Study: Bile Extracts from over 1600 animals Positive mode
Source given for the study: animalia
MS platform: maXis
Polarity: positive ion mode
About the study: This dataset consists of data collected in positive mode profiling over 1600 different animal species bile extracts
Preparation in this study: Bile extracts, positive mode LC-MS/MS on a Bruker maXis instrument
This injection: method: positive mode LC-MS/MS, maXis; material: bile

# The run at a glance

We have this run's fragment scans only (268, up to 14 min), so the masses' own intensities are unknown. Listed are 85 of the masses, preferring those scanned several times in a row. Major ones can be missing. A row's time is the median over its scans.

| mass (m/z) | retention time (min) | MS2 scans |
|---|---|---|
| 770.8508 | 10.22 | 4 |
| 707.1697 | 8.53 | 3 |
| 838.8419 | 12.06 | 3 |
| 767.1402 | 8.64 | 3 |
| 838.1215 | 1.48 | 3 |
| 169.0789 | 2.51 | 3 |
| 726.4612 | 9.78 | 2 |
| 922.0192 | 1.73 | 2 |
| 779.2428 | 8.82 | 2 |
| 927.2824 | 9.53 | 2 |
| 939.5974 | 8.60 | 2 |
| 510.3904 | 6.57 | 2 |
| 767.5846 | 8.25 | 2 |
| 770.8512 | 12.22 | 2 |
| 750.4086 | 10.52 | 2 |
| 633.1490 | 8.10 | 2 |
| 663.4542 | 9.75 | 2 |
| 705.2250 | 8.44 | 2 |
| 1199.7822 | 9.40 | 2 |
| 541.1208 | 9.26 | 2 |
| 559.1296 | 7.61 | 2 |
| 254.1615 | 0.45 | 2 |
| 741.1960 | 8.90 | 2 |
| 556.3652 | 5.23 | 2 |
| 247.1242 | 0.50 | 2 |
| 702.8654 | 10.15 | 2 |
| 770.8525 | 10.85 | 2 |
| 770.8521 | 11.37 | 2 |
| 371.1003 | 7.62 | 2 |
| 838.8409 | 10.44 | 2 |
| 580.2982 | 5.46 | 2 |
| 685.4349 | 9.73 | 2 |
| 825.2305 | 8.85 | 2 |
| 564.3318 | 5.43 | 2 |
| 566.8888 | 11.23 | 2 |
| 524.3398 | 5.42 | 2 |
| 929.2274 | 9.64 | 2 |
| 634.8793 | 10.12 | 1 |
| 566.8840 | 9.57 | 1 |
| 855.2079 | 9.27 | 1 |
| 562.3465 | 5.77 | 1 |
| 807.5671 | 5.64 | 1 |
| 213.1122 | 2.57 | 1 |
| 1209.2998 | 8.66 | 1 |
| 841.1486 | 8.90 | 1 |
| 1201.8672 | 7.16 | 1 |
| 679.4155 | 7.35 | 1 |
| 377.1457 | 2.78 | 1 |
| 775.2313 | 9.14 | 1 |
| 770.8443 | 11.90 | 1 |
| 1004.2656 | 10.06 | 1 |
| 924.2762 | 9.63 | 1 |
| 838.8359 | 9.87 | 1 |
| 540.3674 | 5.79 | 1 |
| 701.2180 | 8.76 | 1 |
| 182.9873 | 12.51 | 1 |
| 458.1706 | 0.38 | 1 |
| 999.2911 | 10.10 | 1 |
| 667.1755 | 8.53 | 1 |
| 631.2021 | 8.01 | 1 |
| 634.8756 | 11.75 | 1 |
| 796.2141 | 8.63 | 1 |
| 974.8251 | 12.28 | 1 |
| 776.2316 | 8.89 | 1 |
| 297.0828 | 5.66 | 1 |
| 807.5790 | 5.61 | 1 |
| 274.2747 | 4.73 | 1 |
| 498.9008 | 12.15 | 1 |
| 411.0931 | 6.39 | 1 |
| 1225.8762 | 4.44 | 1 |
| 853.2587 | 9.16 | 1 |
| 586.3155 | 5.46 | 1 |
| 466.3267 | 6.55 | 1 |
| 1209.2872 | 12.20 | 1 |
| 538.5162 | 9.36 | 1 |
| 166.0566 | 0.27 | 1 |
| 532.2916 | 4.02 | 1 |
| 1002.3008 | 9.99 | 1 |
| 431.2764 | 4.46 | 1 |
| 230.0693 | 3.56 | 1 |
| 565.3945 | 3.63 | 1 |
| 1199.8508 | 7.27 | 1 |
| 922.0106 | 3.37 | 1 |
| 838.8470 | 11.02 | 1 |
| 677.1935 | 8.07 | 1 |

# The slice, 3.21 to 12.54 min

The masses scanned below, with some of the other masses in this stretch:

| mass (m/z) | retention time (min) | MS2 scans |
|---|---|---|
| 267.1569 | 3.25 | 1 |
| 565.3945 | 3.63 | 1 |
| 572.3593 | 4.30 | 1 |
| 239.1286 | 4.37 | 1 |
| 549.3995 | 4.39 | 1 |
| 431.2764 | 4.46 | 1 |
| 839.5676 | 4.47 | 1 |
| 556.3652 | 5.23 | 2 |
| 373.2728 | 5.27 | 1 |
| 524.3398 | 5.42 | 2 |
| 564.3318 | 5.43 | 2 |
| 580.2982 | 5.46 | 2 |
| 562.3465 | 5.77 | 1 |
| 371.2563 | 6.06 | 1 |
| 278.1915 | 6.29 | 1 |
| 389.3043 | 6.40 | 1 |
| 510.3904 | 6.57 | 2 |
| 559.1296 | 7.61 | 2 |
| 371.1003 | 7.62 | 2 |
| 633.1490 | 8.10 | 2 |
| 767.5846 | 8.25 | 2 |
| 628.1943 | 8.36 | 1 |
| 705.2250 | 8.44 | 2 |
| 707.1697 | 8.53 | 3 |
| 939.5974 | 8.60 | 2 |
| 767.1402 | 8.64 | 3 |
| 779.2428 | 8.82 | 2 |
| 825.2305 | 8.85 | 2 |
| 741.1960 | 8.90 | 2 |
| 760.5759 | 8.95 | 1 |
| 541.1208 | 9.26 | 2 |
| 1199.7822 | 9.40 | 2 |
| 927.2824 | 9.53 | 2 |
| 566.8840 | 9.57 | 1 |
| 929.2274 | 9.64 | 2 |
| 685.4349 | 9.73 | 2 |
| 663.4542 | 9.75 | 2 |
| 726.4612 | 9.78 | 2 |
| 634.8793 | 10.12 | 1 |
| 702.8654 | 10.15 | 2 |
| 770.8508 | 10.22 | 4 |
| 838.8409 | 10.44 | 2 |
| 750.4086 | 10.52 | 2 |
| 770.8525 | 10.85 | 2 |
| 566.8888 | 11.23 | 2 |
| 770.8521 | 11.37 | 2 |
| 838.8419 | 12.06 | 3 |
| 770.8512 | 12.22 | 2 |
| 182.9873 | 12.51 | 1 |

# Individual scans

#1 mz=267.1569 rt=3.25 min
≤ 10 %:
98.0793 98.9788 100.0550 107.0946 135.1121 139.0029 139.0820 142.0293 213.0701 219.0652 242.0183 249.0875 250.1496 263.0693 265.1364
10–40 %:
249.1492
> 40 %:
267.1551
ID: Composition C13H24NaO4+; not identified further. A better scan would help confirm this.

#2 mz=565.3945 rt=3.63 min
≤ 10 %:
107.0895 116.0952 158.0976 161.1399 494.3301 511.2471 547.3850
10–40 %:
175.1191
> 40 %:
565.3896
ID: Likely Arg-CA, CC(CCC(=O)NC(CCCNC(=N)N)C(=O)O)C1CCC2C3C(O)CC4CC(O)CCC4(C)C3CC(O)C12C or a close isomer (C30H52N4O6, [M+H]+). Likely class: Steroids and steroid derivatives.
Peak assignments: 565.3896 C30H53N4O6+ (precursor) | 547.3850 C30H51N4O5+ loss of H2O | 175.1191 C6H15N4O2+ | 161.1399 C6H17N4O+ | 158.0976 C11H12N+
Ranked candidates for C30H52N4O6 [M+H]+: Arg-CA, CC(CCC(=O)NC(CCCNC(=N)N)C(=O)O)C1CCC2C3C(O)CC4CC(O)CCC4(C)C3CC(O)C12C: 0.25 | CC(CCC(=O)NC(N)=NCCCC(N)C(=O)O)C1CCC2C3C(O)CC4CC(O)CCC4(C)C3CC(O)C12C: 0.17 | none of these: 0.58

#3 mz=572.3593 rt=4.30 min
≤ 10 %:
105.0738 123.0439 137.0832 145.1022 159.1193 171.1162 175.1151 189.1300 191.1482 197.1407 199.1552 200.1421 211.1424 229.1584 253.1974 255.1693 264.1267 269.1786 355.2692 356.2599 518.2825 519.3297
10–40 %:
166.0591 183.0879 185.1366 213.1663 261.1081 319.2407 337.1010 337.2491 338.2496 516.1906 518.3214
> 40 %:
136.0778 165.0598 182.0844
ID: Composition C33H50NO7+; not identified further. Much of the strong signal is not assigned to this ion.

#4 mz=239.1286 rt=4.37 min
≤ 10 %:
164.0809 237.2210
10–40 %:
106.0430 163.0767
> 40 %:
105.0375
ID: Composition C13H19O4+; not identified further. A better scan would help confirm this. Much of the strong signal is not assigned to this ion.

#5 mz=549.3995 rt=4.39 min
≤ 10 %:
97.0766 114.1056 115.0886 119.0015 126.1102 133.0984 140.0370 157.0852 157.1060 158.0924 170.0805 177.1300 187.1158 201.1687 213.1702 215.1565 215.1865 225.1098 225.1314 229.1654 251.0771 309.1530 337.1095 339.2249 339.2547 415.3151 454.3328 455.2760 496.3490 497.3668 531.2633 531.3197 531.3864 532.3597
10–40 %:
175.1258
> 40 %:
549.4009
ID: Neutral losses: H2O to 531.3864. Small ions: 97.0766 C5H9N2+. No formula scored well. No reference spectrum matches.

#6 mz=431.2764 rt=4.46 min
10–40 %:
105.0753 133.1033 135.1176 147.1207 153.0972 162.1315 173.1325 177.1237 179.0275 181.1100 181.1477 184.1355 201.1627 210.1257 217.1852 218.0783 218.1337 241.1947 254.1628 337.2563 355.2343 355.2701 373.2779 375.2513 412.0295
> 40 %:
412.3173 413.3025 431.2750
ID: Composition C24H40NaO5+; not identified further. This ion alone may not settle the call.

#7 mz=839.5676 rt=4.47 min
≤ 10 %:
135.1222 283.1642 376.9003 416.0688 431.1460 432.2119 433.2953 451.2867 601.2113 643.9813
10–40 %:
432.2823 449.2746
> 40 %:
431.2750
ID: Ion formula probably C48H80NaO10+.

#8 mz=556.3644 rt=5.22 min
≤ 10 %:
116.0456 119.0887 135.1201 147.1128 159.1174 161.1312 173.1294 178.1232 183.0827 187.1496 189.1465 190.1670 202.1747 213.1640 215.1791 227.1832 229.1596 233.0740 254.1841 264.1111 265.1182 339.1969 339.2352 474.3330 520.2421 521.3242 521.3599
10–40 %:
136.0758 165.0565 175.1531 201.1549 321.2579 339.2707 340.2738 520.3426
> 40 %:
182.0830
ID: Ion formula probably C33H50NO6+. Likely class: Steroids and steroid derivatives.
Peak assignments: 521.3242 C33H45O5+ loss of H2O + NH3 | 520.3426 C33H46NO4+ loss of 2 H2O | 339.2707 C24H35O+ | 339.1969 C22H27O3+ | 321.2579 C24H33+ | 229.1596 C16H21O+ | 215.1791 C16H23+ | 213.1640 C16H21+ | 189.1465 C10H21O3+ | 187.1496 C14H19+ | 178.1232 C11H16NO+ | 161.1312 C12H17+ | 159.1174 C12H15+ | 136.0758 C8H10NO+

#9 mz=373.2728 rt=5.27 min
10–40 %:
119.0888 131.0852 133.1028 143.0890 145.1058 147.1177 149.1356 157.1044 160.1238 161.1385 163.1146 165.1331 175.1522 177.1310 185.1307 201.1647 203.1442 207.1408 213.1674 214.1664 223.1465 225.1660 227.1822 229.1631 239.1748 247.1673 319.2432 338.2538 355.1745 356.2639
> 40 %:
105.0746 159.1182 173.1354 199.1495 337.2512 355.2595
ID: Composition C24H37O3+; not identified further. Possibly formed in the source. Much of the strong signal is not assigned to this ion.

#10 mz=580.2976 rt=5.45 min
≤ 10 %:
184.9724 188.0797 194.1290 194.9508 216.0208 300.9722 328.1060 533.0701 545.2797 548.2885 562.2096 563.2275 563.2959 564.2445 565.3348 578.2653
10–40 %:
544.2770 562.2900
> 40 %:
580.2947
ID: Neutral losses: H2O to 562.2900, 2 H2O to 544.2770. No formula scored well. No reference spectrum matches.

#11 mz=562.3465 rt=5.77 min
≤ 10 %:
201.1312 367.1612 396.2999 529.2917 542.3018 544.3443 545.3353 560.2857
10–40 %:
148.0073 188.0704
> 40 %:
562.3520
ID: Ion formula probably C33H49NNaO5+. A better scan would help confirm this.

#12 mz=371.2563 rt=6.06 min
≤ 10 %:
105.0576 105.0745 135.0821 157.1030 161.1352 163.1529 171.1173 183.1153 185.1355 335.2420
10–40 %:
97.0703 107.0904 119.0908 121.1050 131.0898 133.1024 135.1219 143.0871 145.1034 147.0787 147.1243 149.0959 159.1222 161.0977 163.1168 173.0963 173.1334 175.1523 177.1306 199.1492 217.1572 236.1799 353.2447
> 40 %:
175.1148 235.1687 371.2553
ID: Composition C24H35O3+; not identified further. A better scan would help confirm this. Much of the strong signal is not assigned to this ion.

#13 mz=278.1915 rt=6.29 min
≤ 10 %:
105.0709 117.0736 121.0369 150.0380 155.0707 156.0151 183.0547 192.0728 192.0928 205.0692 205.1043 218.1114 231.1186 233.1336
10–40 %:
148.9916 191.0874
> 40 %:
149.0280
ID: Composition C20H24N+; not identified further. Much of the strong signal is not assigned to this ion.

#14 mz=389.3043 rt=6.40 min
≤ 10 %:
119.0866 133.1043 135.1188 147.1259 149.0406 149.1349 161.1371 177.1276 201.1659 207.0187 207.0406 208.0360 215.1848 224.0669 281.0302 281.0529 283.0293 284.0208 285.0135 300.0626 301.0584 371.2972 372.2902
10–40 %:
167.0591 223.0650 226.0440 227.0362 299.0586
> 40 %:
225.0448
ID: Reads as siloxane background ion.

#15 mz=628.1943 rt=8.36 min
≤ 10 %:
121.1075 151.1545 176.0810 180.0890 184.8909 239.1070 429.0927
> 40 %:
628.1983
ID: Reads as siloxane background ion. A better scan would help confirm this.

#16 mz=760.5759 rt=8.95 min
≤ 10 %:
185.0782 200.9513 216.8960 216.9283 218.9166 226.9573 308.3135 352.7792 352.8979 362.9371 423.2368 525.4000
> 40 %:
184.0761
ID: Likely the lipid PC 34:1 (C42H82NO8P, [M+H]+). A better scan would help confirm this.
Peak assignments: 184.0761 C12H10NO+

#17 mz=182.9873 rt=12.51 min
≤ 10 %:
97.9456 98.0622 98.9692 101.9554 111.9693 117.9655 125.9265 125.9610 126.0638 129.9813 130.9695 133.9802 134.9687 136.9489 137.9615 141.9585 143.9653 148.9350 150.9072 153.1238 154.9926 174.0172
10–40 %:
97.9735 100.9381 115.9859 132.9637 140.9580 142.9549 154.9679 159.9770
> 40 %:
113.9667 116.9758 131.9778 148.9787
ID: Reads as inorganic or metal-containing ion. A better scan would help confirm this.

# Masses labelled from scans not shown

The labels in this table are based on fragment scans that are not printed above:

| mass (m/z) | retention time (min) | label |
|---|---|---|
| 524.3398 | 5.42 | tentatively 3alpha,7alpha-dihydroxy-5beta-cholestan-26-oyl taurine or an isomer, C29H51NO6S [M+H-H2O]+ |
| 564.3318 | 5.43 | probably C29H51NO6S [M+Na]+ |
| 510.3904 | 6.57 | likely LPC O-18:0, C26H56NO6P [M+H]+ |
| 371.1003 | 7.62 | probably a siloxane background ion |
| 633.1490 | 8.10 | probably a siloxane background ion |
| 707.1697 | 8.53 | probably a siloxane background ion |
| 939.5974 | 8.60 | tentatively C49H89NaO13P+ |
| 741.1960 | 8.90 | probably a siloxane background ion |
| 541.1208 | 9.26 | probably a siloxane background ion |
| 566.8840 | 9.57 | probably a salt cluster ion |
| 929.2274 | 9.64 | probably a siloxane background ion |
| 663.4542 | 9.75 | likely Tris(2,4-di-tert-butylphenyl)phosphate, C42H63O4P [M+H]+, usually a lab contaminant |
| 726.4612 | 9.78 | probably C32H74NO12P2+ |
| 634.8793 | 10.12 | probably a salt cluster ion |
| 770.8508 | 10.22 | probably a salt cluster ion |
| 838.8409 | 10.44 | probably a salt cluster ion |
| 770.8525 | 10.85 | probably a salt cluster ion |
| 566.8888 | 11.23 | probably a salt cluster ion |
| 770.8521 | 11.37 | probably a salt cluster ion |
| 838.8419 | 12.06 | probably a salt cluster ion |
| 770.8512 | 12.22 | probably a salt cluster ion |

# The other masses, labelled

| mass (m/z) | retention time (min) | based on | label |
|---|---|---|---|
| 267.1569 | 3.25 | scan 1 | probably C13H24NaO4+ |
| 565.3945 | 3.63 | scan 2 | likely Arg-CA or an isomer, C30H52N4O6 [M+H]+ |
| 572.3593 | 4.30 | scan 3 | probably C33H50NO7+ (the spectrum may be mixed) |
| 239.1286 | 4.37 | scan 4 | probably C13H19O4+ (the spectrum may be mixed) |
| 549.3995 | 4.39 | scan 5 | unlabelled |
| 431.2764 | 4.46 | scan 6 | probably C24H40NaO5+ |
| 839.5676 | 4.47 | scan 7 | tentatively C48H80NaO10+ |
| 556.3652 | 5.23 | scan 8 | tentatively C33H50NO6+ |
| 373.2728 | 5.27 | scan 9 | probably C24H37O3+ (the spectrum may be mixed) |
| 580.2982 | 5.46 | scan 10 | unlabelled |
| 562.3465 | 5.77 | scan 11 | tentatively C33H49NNaO5+ |
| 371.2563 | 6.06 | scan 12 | probably C24H35O3+ (the spectrum may be mixed) |
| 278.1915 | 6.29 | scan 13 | probably C20H24N+ (the spectrum may be mixed) |
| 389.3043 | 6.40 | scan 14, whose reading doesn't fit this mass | unlabelled |
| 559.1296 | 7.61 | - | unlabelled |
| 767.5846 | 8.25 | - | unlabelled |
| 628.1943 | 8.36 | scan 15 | probably a siloxane background ion |
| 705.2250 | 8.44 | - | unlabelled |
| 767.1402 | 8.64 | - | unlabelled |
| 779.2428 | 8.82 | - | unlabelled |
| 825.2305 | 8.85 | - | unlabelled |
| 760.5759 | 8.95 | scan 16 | likely PC 34:1, C42H82NO8P [M+H]+ |
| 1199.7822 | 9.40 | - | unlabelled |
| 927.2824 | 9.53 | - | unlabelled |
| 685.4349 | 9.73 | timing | probably [M+Na]+ of the molecule that gives 663.4542 (likely Tris(2,4-di-tert-butylphenyl)phosphate), usually a lab contaminant |
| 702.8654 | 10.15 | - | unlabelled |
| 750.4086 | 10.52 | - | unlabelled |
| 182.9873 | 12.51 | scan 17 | probably an inorganic or metal-containing ion |

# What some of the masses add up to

- At 9.75 min, 2 masses probably come from one molecule, likely Tris(2,4-di-tert-butylphenyl)phosphate (C42H63O4P), usually a lab contaminant: 663.4542 [M+H]+ and 685.4349 [M+Na]+.